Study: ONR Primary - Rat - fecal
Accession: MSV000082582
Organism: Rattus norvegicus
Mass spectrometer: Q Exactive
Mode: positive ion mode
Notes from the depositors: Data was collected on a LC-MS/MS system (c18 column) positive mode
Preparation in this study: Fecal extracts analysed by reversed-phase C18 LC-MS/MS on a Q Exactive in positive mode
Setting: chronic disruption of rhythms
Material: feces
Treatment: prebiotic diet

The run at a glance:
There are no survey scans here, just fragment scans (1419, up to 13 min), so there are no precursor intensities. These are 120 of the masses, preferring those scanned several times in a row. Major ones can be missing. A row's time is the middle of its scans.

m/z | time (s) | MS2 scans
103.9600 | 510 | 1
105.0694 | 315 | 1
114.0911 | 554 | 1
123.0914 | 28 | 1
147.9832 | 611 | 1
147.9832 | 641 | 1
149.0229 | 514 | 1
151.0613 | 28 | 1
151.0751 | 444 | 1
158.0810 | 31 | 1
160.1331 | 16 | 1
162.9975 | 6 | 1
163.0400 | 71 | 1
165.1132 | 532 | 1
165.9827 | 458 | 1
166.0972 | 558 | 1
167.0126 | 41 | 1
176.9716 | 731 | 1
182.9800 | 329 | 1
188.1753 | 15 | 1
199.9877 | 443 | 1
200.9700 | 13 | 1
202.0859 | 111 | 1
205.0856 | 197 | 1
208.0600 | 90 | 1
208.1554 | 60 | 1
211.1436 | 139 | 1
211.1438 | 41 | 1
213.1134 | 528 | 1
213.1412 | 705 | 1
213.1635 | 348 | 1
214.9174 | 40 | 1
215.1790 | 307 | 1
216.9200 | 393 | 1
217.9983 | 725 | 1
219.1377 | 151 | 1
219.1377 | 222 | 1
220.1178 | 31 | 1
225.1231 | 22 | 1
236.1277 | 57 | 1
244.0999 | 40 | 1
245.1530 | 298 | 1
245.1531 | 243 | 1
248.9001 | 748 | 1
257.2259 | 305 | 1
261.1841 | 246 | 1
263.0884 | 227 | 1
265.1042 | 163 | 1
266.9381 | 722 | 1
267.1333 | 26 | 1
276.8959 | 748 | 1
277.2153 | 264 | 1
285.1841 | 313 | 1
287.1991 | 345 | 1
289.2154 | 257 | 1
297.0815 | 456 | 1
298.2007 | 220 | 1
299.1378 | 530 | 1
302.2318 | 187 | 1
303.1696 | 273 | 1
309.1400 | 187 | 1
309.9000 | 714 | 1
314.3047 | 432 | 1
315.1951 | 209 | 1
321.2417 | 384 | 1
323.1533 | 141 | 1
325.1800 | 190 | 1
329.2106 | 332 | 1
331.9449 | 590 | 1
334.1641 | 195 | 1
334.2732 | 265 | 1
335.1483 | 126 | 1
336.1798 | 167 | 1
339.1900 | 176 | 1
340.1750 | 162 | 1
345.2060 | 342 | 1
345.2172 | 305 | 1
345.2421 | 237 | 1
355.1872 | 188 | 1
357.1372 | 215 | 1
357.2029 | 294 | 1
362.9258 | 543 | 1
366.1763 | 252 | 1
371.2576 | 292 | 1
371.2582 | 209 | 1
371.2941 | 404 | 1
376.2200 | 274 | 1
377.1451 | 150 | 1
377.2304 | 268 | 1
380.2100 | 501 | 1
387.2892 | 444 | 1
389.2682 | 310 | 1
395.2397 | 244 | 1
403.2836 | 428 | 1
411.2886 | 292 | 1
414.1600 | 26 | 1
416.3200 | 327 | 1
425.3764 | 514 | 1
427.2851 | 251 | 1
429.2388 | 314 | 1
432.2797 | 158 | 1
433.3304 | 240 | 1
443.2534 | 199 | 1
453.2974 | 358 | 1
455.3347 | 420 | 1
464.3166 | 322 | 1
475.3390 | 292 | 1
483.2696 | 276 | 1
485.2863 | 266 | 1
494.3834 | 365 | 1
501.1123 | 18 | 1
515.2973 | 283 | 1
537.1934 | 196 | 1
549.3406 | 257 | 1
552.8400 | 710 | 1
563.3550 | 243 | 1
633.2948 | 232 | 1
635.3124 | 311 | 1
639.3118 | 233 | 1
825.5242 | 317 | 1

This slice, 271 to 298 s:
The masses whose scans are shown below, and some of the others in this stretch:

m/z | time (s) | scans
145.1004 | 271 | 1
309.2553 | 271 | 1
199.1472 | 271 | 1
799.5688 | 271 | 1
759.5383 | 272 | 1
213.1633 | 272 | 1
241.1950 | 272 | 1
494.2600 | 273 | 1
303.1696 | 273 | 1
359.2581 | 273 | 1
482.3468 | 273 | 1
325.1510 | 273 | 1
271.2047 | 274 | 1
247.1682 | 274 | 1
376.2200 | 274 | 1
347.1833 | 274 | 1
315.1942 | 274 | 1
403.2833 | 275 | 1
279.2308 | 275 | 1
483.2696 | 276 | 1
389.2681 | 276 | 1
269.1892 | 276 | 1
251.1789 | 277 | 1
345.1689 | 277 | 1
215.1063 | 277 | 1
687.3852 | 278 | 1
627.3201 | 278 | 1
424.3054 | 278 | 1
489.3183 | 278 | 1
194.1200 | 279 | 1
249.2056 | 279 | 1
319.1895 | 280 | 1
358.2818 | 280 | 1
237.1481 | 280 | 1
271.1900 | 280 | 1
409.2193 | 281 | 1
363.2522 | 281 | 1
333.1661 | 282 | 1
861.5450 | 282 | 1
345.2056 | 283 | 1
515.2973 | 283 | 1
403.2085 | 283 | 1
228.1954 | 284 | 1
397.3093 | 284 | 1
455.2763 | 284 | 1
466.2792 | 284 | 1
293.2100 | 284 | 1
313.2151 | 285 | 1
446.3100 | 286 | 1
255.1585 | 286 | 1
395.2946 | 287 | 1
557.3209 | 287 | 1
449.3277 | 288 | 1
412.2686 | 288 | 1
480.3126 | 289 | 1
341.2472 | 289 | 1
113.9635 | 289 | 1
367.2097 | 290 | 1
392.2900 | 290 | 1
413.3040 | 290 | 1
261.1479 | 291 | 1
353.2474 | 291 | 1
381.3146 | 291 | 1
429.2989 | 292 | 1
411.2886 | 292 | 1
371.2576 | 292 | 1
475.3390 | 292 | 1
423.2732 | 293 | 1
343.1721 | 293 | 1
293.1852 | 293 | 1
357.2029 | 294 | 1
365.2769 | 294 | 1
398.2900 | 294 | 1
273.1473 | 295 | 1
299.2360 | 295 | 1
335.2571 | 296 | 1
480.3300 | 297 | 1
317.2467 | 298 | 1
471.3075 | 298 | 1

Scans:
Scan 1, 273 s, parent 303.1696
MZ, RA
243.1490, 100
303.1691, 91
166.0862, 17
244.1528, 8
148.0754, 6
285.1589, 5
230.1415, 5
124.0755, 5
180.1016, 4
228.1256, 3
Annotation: Tentatively CCC1=C(C)C(=O)NC1=Cc1[nH]c(C)c(CCC(=O)O)c1C or a related isomer (C17H22N2O3, [M+H]+). Confidence 0.52. Class: Tetrapyrroles and derivatives.
Peaks:
- 124.0755 C7H10NO+
- 148.0754 C9H10NO+
- 166.0862 C9H12NO2+
- 243.1490 C15H19N2O+ (C2H4O2 lost)
- 285.1589 C17H21N2O2+ (H2O lost)
- 303.1691 C17H23N2O3+ (precursor)
Structure candidates for C17H22N2O3 [M+H]+, most likely first:
- CCC1=C(C)C(=O)NC1=Cc1[nH]c(C)c(CCC(=O)O)c1C, p=29%
- CCC1=C(CC)C(=Cc2[nH]cc(CCC(=O)O)c2C)NC1=O, p=5%
- CCC1=C(C)C(=O)NC1=Cc1cc(C)c(CCCC(=O)O)[nH]1, p=4%
- something else, p=62%

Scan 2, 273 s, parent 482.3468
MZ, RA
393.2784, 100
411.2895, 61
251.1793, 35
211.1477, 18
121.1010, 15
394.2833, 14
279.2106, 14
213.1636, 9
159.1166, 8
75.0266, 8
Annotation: Likely formula C27H44O6 ([M+NH4]+, ion C27H48NO6+). Confidence 0.87. Class: Steroids and steroid derivatives.
Peaks:
- 121.1010 C9H13+
- 159.1166 C12H15+
- 211.1477 C16H19+
- 213.1636 C16H21+
- 251.1793 C19H23+
- 393.2784 C27H37O2+
- 411.2895 C27H39O3+

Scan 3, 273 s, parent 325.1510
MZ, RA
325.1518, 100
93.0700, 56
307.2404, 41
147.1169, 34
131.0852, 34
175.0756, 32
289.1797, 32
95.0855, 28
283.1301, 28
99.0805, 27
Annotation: Appears at about the same time as scan 1, and the two masses fit one molecule, C17H22N2O3, as [M+H]+ there and [M+Na]+ here. Tentatively CCC1=C(C)C(=O)NC1=Cc1[nH]c(C)c(CCC(=O)O)c1C or a related isomer (C17H22N2O3, [M+Na]+). Confidence 0.51. Class: Tetrapyrroles and derivatives. This ion alone may not settle the call.
Peaks:
- 93.0700 C7H9+
- 95.0855 C7H11+
- 99.0805 C6H11O+
- 131.0852 C10H11+
- 147.1169 C11H15+
- 175.0756 C11H11O2+
- 283.1301 C16H20NaO3+ (CH2N2 lost)
- 325.1518 C17H22N2NaO3+ (precursor)

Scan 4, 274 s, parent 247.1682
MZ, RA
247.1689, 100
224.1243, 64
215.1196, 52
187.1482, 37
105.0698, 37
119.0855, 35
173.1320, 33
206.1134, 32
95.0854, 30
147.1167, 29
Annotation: Ion formula C16H23O2+; adduct and structure open. Confidence 0.98.
Peaks:
- 95.0854 C7H11+
- 105.0698 C8H9+
- 119.0855 C9H11+
- 147.1167 C11H15+
- 173.1320 C13H17+ (C3H6O2 lost)
- 187.1482 C14H19+ (C2H4O2 lost)
- 247.1689 C16H23O2+ (precursor)

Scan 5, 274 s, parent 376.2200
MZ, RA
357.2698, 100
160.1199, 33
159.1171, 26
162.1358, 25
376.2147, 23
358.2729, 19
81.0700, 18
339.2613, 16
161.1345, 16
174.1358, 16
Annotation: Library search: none. No confident formula. Small ions: 159.1171 C12H15+, 81.0700 C6H9+.

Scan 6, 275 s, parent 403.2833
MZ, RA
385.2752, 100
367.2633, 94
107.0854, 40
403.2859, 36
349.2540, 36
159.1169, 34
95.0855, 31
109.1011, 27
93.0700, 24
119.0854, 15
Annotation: Level 3: related to the [M+H]+ ion of 9-acetyl-17-hydroxy-10,14-dimethyl-20-oxahexacyclo[11.9.0.0<2,10>.0<4,9>.0<14, 19>.0<19,21>]docosane, CC(=O)C12CCCCC1CC1C3CC4OC45CC(O)CCC5(C)C3CCC12C, with +O (+15.9949 Da). So [M+H]+ of C25H38O4. The formula is firmer than the structure.
Peaks:
- 93.0700 C7H9+
- 95.0855 C7H11+
- 107.0854 C8H11+
- 109.1011 C8H13+
- 119.0854 C9H11+
- 159.1169 C12H15+
- 349.2540 C25H33O+ (3 H2O lost)
- 367.2633 C25H35O2+ (2 H2O lost)
- 385.2752 C25H37O3+ (H2O lost)
- 403.2859 C25H39O4+ (precursor)

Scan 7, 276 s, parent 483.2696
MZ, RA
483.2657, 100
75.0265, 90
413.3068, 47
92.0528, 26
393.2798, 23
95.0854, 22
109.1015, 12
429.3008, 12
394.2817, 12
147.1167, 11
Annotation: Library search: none. No confident formula. Small ions: 147.1167 C11H15+, 109.1015 C8H13+, 95.0854 C7H11+.

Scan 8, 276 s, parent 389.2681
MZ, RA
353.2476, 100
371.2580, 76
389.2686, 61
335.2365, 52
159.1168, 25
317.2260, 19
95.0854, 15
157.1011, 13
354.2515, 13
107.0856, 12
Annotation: [M+H-2H2O]+ of 3alpha,6beta,7beta,12alpha-Tetrahydroxy-5beta-cholan-24-oic Acid (C24H40O6); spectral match. CC(CCC(=O)O)C1CCC2C3C(O)C(O)C4CC(O)CCC4(C)C3CC(O)C12C.
Peaks:
- 95.0854 C7H11+
- 107.0856 C8H11+
- 157.1011 C12H13+
- 159.1168 C12H15+
- 317.2260 C24H29+
- 335.2365 C24H31O+ (3 H2O lost)
- 353.2476 C24H33O2+ (2 H2O lost)
- 371.2580 C24H35O3+ (H2O lost)
- 389.2686 C24H37O4+ (precursor)

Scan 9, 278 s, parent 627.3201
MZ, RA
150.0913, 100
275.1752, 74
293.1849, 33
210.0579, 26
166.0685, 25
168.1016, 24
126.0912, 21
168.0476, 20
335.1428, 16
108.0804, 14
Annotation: Best ion formula, uncertain: C33H47N4O6S+. Confidence 0.81.
Peaks:
- 108.0804 C7H10N+
- 126.0912 C7H12NO+
- 150.0913 C9H12NO+
- 166.0685 C9H12NS+
- 168.0476 C8H10NOS+
- 168.1016 C9H14NO2+
- 210.0579 C10H12NO2S+
- 275.1752 C16H23N2O2+
- 293.1849 C16H25N2O3+

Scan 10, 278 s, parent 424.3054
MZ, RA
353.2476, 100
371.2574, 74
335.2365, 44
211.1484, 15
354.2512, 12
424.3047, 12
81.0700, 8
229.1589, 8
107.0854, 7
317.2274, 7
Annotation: Likely 3-Dehydrocholic acid, CC(CCC(=O)O)C1CCC2C3C(O)CC4CC(=O)CCC4(C)C3CC(O)C12C or a close isomer (C24H38O5, [M+NH4]+). Confidence 0.85. Class: Steroids and steroid derivatives.
Peaks:
- 81.0700 C6H9+
- 107.0854 C8H11+
- 211.1484 C16H19+
- 229.1589 C16H21O+
- 335.2365 C24H31O+
- 353.2476 C24H33O2+
- 371.2574 C24H35O3+ (2 H2O + NH3 lost)
- 424.3047 C24H42NO5+ (precursor)
Structure candidates for C24H38O5 [M+NH4]+, most likely first:
- 3-Dehydrocholic acid, CC(CCC(=O)O)C1CCC2C3C(O)CC4CC(=O)CCC4(C)C3CC(O)C12C, p=38%
- something else, p=62%

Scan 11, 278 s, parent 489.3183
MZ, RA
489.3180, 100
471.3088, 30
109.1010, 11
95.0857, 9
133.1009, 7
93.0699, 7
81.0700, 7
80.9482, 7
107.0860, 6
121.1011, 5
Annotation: Likely formula C27H46O6 ([M+Na]+, ion C27H46NaO6+). Confidence 0.93. Class: Steroids and steroid derivatives.
Peaks:
- 81.0700 C6H9+
- 93.0699 C7H9+
- 95.0857 C7H11+
- 107.0860 C8H11+
- 109.1010 C8H13+
- 121.1011 C9H13+
- 133.1009 C10H13+
- 471.3088 C27H44NaO5+ (H2O lost)
- 489.3180 C27H46NaO6+ (precursor)

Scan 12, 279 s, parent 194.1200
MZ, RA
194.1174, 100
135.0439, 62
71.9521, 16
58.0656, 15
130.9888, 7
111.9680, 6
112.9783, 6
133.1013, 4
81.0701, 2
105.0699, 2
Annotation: Likely formula C11H15NO2 ([M+H]+, ion C11H16NO2+). Confidence 0.84.
Peaks:
- 58.0656 C3H8N+
- 133.1013 C10H13+ (CH3NO2 lost)
- 135.0439 C8H7O2+ (C3H9N lost)
- 194.1174 C11H16NO2+ (precursor)

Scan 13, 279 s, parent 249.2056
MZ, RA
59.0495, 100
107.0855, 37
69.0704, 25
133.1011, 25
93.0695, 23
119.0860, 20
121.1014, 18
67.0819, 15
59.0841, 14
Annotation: Likely formula C13H28O4 ([M+H]+, ion C13H29O4+). Confidence 0.93. Class: Organooxygen compounds. This scan alone may not settle the call.
Peaks:
- 59.0495 C3H7O+
- 69.0704 C5H9+
- 93.0695 C7H9+
- 107.0855 C8H11+
- 119.0860 C9H11+
- 121.1014 C9H13+
- 133.1011 C10H13+
Structure candidates for C13H28O4 [M+H]+, most likely first:
- Tri(propylene glycol) butyl ether, CCCCOCC(C)OCC(C)OCC(C)O, p=10%
- 2-[2-(2-butoxypropoxy)propoxy]propan-1-ol, CCCCOC(C)COC(C)COC(C)CO, p=3%
- 3-[3-(3-butoxypropoxy)propoxy]propan-1-ol, CCCCOCCCOCCCOCCCO, p=3%
- something else, p=84%

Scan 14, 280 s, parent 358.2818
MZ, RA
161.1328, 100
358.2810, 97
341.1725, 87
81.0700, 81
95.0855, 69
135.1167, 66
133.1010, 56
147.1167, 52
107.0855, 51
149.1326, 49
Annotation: Best ion formula, uncertain: C24H37O2+. What was isolated is the M+1 isotope of that ion. Confidence 0.72.

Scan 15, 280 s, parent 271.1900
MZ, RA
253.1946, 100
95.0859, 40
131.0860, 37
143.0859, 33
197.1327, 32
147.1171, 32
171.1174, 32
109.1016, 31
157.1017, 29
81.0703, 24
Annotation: Best ion formula, uncertain: C15H27O4+. Confidence 0.56.
Peaks:
- 81.0703 C6H9+
- 95.0859 C7H11+
- 109.1016 C8H13+
- 131.0860 C10H11+
- 143.0859 C11H11+
- 147.1171 C11H15+
- 157.1017 C12H13+
- 171.1174 C13H15+

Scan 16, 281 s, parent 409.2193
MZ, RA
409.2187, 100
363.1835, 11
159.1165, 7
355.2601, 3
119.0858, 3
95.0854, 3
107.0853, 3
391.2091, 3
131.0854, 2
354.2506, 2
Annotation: Best ion formula, uncertain: C20H34NaO7+. This scan alone may not settle the call. Confidence 0.78.
Peaks:
- 95.0854 C7H11+
- 107.0853 C8H11+
- 119.0858 C9H11+
- 131.0854 C10H11+
- 159.1165 C12H15+
- 391.2091 C20H32NaO6+ (H2O lost)
- 409.2187 C20H34NaO7+ (precursor)

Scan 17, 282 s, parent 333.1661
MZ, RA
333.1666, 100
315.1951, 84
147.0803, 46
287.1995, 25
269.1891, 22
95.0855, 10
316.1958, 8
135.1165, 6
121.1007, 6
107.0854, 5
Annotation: Best ion formula, uncertain: C17H26NaO5+. This ion alone may not settle the call.

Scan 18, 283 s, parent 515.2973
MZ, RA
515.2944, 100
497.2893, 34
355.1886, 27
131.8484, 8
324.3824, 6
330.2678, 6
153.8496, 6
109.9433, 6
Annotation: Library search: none. Ranked ion formulas (unconfirmed): C23H48O10P+, score 0.65. The first would be C23H47O10P as [M+H]+. Assuming C23H48O10P+: fragments: 497.2893 C23H46O9P+, 355.1886 C15H32O7P+.

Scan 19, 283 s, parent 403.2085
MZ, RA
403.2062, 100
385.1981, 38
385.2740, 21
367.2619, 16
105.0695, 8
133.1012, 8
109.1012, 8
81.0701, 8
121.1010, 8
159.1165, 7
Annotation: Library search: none. No confident formula. Losses from the precursor: H2O to 385.1981. Small ions: 159.1165 C12H15+, 133.1012 C10H13+, 121.1010 C9H13+, 109.1012 C8H13+, 105.0695 C8H9+, 81.0701 C6H9+.

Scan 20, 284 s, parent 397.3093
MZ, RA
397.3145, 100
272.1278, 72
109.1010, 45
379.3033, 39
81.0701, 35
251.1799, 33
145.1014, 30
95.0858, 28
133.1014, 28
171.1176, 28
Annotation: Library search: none. No confident formula. Small ions: 145.1014 C11H13+, 133.1014 C10H13+, 109.1010 C8H13+, 95.0858 C7H11+, 81.0701 C6H9+.

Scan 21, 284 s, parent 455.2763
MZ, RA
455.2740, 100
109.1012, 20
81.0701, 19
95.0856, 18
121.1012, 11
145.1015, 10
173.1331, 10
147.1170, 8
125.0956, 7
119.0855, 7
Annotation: Best ion formula, uncertain: C26H40NaO5+. Confidence 0.74.
Peaks:
- 81.0701 C6H9+
- 95.0856 C7H11+
- 109.1012 C8H13+
- 119.0855 C9H11+
- 121.1012 C9H13+
- 125.0956 C8H13O+
- 145.1015 C11H13+
- 147.1170 C11H15+
- 173.1331 C13H17+
- 455.2740 C26H40NaO5+ (precursor)

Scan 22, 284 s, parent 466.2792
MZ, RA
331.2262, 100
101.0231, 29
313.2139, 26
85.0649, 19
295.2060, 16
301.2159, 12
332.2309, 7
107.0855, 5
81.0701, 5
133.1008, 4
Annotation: Likely formula C25H36O7 ([M+NH4]+, ion C25H40NO7+). Confidence 0.95. Class: Steroids and steroid derivatives.
Peaks:
- 81.0701 C6H9+
- 85.0649 C5H9O+
- 101.0231 C4H5O3+
- 107.0855 C8H11+
- 133.1008 C10H13+
- 301.2159 C20H29O2+
- 331.2262 C21H31O3+

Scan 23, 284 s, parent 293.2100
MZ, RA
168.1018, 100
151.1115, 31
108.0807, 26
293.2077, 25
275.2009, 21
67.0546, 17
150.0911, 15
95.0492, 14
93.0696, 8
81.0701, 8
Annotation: Ion formula C18H29O3+; adduct and structure open. Much of the strong signal is not assigned to this ion.

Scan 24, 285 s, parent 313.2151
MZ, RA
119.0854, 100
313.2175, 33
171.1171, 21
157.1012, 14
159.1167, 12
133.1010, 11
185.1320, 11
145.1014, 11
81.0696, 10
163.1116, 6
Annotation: Ion formula C21H29O2+; adduct and structure open. Confidence 0.95.
Peaks:
- 81.0696 C6H9+
- 119.0854 C9H11+
- 133.1010 C10H13+
- 145.1014 C11H13+
- 157.1012 C12H13+
- 159.1167 C12H15+
- 163.1116 C11H15O+
- 171.1171 C13H15+
- 185.1320 C14H17+
- 313.2175 C21H29O2+ (precursor)

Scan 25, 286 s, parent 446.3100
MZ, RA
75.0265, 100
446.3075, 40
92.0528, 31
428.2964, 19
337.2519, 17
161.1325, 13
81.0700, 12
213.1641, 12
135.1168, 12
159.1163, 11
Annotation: Best ion formula, uncertain: C27H44NO2S+. Confidence 0.72.
Peaks:
- 75.0265 C3H7S+
- 81.0700 C6H9+
- 92.0528 C3H10NS+
- 135.1168 C10H15+
- 159.1163 C12H15+
- 161.1325 C12H17+
- 213.1641 C16H21+
- 337.2519 C24H33O+
- 428.2964 C27H42NOS+ (H2O lost)
- 446.3075 C27H44NO2S+ (precursor)
Structure candidates, most likely first:
- CSCCNC(=O)CCC(C)C1CCC2C3C(O)C(O)C4CC(O)CCC4(C)C3CCC12C as [M+H-2H2O]+, p=17%
- CSCCNC(=O)CCC(C)C1CCC2C3C(O)CC4CC(=O)CCC4(C)C3CCC12C as [M+H-H2O]+ (in silico), p=6%
- something else, p=77%

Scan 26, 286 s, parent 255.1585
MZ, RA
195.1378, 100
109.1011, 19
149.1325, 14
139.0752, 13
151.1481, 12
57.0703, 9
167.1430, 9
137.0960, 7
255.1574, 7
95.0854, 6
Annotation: Ion formula C14H23O4+; adduct and structure open. Confidence 0.99.
Peaks:
- 57.0703 C4H9+
- 95.0854 C7H11+
- 109.1011 C8H13+
- 137.0960 C9H13O+
- 139.0752 C8H11O2+
- 149.1325 C11H17+
- 151.1481 C11H19+
- 167.1430 C11H19O+ (C3H4O3 lost)
- 195.1378 C12H19O2+ (C2H4O2 lost)
- 255.1574 C14H23O4+ (precursor)

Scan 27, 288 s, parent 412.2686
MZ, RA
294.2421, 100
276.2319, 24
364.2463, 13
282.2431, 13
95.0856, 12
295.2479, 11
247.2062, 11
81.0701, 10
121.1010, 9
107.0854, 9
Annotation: Ion formula C22H38NO6+; adduct and structure open. Confidence 0.97.
Peaks:
- 81.0701 C6H9+
- 95.0856 C7H11+
- 107.0854 C8H11+
- 121.1010 C9H13+
- 247.2062 C17H27O+
- 276.2319 C18H30NO+
- 282.2431 C17H32NO2+
- 294.2421 C18H32NO2+

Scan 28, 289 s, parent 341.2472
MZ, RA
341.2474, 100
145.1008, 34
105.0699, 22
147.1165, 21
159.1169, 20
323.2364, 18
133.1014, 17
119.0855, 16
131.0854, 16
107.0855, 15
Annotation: Ion formula C23H33O2+; adduct and structure open. Confidence 1.00. Class: Steroids and steroid derivatives.
Peaks:
- 105.0699 C8H9+
- 107.0855 C8H11+
- 119.0855 C9H11+
- 131.0854 C10H11+
- 133.1014 C10H13+
- 145.1008 C11H13+
- 147.1165 C11H15+
- 159.1169 C12H15+
- 323.2364 C23H31O+ (H2O lost)
- 341.2474 C23H33O2+ (precursor)

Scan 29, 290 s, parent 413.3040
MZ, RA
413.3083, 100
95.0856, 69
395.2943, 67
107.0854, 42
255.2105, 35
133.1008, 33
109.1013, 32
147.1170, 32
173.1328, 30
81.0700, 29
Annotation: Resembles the [M+H-H2O]+ spectrum of 9-acetyl-17-hydroxy-10,14-dimethyl-20-oxahexacyclo[11.9.0.0<2,10>.0<4,9>.0<14, 19>.0<19,21>]docosane (CC(=O)C12CCCCC1CC1C3CC4OC45CC(O)CCC5(C)C3CCC12C, m/z 369.2788); the precursor differs by +C2H4O. That gives C27H41O3+. Treat the relationship as a lead only.
Peaks:
- 81.0700 C6H9+
- 95.0856 C7H11+
- 107.0854 C8H11+
- 109.1013 C8H13+
- 133.1008 C10H13+
- 147.1170 C11H15+
- 173.1328 C13H17+
- 395.2943 C27H39O2+ (H2O lost)
- 413.3083 C27H41O3+ (precursor)

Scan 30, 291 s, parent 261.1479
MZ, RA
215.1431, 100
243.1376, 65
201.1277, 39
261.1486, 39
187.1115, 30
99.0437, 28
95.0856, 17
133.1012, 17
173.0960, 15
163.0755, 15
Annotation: Ion formula C16H21O3+; adduct and structure open. Confidence 0.99.
Peaks:
- 95.0856 C7H11+
- 99.0437 C5H7O2+
- 133.1012 C10H13+
- 163.0755 C10H11O2+ (C6H10O lost)
- 173.0960 C12H13O+ (C4H8O2 lost)
- 187.1115 C13H15O+ (C3H6O2 lost)
- 201.1277 C14H17O+ (C2H4O2 lost)
- 215.1431 C15H19O+ (CH2O2 lost)
- 243.1376 C16H19O2+ (H2O lost)
- 261.1486 C16H21O3+ (precursor)
Structure candidates, most likely first:
- CC(C=Cc1c(C)cc(O)c(C)c1C)=CCC(=O)O as [M+H]+, p=11%
- C=C1C=C(CCC(C)(O)CCC(=O)O)C(=O)C(C)=C1C as [M+H-H2O]+, p=3%
- something else, p=86%

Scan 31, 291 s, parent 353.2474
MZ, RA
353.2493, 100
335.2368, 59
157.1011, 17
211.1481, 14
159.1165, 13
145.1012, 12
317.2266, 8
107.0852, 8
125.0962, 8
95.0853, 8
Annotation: Ion formula C24H33O2+; adduct and structure open. Confidence 0.98.
Peaks:
- 95.0853 C7H11+
- 107.0852 C8H11+
- 125.0962 C8H13O+
- 145.1012 C11H13+
- 157.1011 C12H13+
- 159.1165 C12H15+
- 211.1481 C16H19+
- 317.2266 C24H29+ (2 H2O lost)
- 335.2368 C24H31O+ (H2O lost)
- 353.2493 C24H33O2+ (precursor)

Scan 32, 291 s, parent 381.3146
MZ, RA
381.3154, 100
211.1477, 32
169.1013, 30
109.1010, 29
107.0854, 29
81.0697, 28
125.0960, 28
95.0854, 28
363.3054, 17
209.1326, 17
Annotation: Ion formula C27H41O+; adduct and structure open. Confidence 1.00. Class: Steroids and steroid derivatives.
Peaks:
- 81.0697 C6H9+
- 95.0854 C7H11+
- 107.0854 C8H11+
- 109.1010 C8H13+
- 125.0960 C8H13O+
- 169.1013 C13H13+
- 209.1326 C16H17+
- 211.1477 C16H19+
- 363.3054 C27H39+ (H2O lost)
- 381.3154 C27H41O+ (precursor)
Structure candidates, most likely first:
- Calcitriol, C=C1C(=CC=C2CCCC3(C)C2CCC3C(C)CCCC(C)(C)O)CC(O)CC1O as [M+H-2H2O]+, p=10%
- C=C(C)CC=CC(C)C1CCC2C3=CC=C4CC(O)CCC4(C)C3CCC21C as [M+H]+, p=7%
- CC(C=CC1CC1C)C1CCC2C3=CC=C4CC(O)CCC4(C)C3CCC21C as [M+H]+, p=3%
- something else, p=80%

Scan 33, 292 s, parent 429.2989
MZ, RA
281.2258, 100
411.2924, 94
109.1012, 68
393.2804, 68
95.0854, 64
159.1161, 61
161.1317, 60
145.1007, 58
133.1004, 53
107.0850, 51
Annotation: Ion formula C27H41O4+; adduct and structure open. Confidence 0.99.
Peaks:
- 95.0854 C7H11+
- 107.0850 C8H11+
- 109.1012 C8H13+
- 133.1004 C10H13+
- 145.1007 C11H13+
- 159.1161 C12H15+
- 161.1317 C12H17+
- 281.2258 C21H29+

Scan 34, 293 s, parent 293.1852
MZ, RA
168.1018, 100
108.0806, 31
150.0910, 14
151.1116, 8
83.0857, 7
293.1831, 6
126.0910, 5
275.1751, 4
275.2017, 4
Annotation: Ion formula C16H25N2O3+; adduct and structure open. Confidence 0.98.
Peaks:
- 83.0857 C6H11+
- 108.0806 C7H10N+
- 126.0910 C7H12NO+
- 150.0910 C9H12NO+
- 151.1116 C10H15O+
- 168.1018 C9H14NO2+
- 293.1831 C16H25N2O3+ (precursor)

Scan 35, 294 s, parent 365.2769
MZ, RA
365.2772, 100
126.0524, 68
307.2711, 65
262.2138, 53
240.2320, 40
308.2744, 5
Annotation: [M+Na]+ of C19H38N2O3: Lauramidopropyl betaine, CCCCCCCCCCCC(=O)NCCC[N+](C)(C)CC(=O)[O-], or an isomer much like it. Confidence 0.94. Class: Carboxylic acids and derivatives.
Peaks:
- 126.0524 C4H9NNaO2+
- 240.2320 C15H30NO+
- 262.2138 C15H29NNaO+
- 307.2711 C17H36N2NaO+ (C2H2O2 lost)
- 365.2772 C19H38N2NaO3+ (precursor)

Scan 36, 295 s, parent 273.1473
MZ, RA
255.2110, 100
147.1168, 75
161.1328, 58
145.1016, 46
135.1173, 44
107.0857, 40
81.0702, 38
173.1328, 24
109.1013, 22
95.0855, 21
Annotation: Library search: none. No confident formula. Small ions: 173.1328 C13H17+, 161.1328 C12H17+, 147.1168 C11H15+, 145.1016 C11H13+, 135.1173 C10H15+, 109.1013 C8H13+, 107.0857 C8H11+, 95.0855 C7H11+, 81.0702 C6H9+.

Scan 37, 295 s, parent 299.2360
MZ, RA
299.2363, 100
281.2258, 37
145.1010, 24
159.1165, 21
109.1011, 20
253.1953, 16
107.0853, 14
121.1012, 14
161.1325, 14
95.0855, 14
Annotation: Ion formula C21H31O+; adduct and structure open. Confidence 1.00. Class: Steroids and steroid derivatives.
Peaks:
- 95.0855 C7H11+
- 107.0853 C8H11+
- 109.1011 C8H13+
- 121.1012 C9H13+
- 145.1010 C11H13+
- 159.1165 C12H15+
- 161.1325 C12H17+
- 253.1953 C19H25+ (C2H6O lost)
- 281.2258 C21H29+ (H2O lost)
- 299.2363 C21H31O+ (precursor)

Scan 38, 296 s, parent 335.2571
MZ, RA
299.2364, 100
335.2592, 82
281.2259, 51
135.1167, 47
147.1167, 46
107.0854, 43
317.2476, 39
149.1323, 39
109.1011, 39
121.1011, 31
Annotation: Tentative: 11-Keto-pregnanediol (C21H34O3, [M+H]+), CC(O)C1CCC2C3CCC4CC(O)CCC4(C)C3C(=O)CC12C, or a close isomer. (Steroids and steroid derivatives).
Peaks:
- 107.0854 C8H11+
- 109.1011 C8H13+
- 121.1011 C9H13+
- 135.1167 C10H15+
- 147.1167 C11H15+
- 149.1323 C11H17+
- 281.2259 C21H29+ (3 H2O lost)
- 299.2364 C21H31O+ (2 H2O lost)
- 317.2476 C21H33O2+ (H2O lost)
- 335.2592 C21H35O3+ (precursor)

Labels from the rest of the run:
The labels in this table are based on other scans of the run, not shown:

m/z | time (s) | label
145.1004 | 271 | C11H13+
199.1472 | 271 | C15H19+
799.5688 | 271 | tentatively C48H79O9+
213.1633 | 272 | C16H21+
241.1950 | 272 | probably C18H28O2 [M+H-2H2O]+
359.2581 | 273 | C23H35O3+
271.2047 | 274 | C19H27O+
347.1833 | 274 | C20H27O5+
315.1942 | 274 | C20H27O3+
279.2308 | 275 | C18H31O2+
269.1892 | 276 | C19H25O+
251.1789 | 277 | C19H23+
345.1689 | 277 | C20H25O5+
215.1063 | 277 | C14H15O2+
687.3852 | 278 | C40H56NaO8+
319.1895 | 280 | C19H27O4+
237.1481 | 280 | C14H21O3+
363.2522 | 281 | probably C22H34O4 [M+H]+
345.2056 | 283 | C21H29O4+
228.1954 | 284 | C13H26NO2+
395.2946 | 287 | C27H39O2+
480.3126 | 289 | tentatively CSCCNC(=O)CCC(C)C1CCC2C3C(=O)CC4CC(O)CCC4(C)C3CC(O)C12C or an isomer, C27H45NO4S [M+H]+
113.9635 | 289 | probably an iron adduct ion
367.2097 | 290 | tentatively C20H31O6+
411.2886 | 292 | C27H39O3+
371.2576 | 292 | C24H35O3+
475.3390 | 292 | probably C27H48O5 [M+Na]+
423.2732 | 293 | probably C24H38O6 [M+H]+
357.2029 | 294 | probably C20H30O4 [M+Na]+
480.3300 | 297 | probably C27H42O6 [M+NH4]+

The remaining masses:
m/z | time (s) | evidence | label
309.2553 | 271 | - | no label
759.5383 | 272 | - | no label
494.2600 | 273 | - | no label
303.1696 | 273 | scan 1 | tentatively CCC1=C(C)C(=O)NC1=Cc1[nH]c(C)c(CCC(=O)O)c1C or an isomer, C17H22N2O3 [M+H]+
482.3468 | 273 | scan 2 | probably C27H44O6 [M+NH4]+
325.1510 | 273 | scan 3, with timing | probably [M+Na]+ of the molecule that gives 303.1696 (tentatively CCC1=C(C)C(=O)NC1=Cc1[nH]c(C)c(CCC(=O)O)c1C or an isomer)
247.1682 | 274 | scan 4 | C16H23O2+
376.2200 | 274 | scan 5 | no label
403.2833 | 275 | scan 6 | probably C25H38O4 [M+H]+
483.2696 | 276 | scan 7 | no label
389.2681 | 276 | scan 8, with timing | putatively 3alpha,6beta,7beta,12alpha-Tetrahydroxy-5beta-cholan-24-oic Acid, C24H40O6 [M+H-2H2O]+, though it may just be [M+H-H2O]+ of the molecule that gives 424.3054 (likely 3-Dehydrocholic acid or an isomer)
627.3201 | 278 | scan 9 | tentatively C33H47N4O6S+
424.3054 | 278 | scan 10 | likely 3-Dehydrocholic acid or an isomer, C24H38O5 [M+NH4]+
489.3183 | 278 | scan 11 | probably C27H46O6 [M+Na]+
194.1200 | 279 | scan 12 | probably C11H15NO2 [M+H]+
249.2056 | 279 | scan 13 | probably C13H28O4 [M+H]+
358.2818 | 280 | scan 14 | perhaps an isotope peak of C24H37O2+
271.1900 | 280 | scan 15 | tentatively C15H27O4+
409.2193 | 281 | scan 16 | tentatively C20H34NaO7+
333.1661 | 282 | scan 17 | tentatively C17H26NaO5+
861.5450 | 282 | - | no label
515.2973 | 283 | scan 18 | no label
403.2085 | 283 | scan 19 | no label
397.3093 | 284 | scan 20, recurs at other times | no label (perhaps background, or a peak's tail)
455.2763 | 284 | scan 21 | tentatively C26H40NaO5+
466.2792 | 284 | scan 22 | probably C25H36O7 [M+NH4]+
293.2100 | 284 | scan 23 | probably C18H29O3+ (the spectrum may be mixed)
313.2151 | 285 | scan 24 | C21H29O2+
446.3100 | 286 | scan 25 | tentatively C27H44NO2S+
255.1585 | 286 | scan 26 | C14H23O4+
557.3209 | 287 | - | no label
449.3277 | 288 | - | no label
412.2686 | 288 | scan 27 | C22H38NO6+
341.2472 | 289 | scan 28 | C23H33O2+
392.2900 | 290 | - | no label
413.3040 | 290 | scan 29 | C27H41O3+
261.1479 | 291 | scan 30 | C16H21O3+
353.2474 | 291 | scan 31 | C24H33O2+
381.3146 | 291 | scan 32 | C27H41O+
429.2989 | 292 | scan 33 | C27H41O4+
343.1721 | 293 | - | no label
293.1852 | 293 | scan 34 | C16H25N2O3+
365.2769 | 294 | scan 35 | Lauramidopropyl betaine or an isomer, C19H38N2O3 [M+Na]+, usually a lab contaminant
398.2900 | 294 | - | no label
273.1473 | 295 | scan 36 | no label
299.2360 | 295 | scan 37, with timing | probably [M+H-2H2O]+ of the molecule that gives 335.2571 (tentatively 11-Keto-pregnanediol or an isomer)
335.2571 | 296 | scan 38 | tentatively 11-Keto-pregnanediol or an isomer, C21H34O3 [M+H]+
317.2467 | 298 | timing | probably [M+H-H2O]+ of the molecule that gives 335.2571 (tentatively 11-Keto-pregnanediol or an isomer)
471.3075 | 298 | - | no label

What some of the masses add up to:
- At 273 s, 2 masses probably come from one molecule, tentatively CCC1=C(C)C(=O)NC1=Cc1[nH]c(C)c(CCC(=O)O)c1C or an isomer (C17H22N2O3): 303.1696 [M+H]+ and 325.1510 [M+Na]+.
- At 296 s, 3 masses probably come from one molecule, tentatively 11-Keto-pregnanediol or an isomer (C21H34O3): 335.2571 [M+H]+, 317.2467 [M+H-H2O]+ and 299.2360 [M+H-2H2O]+.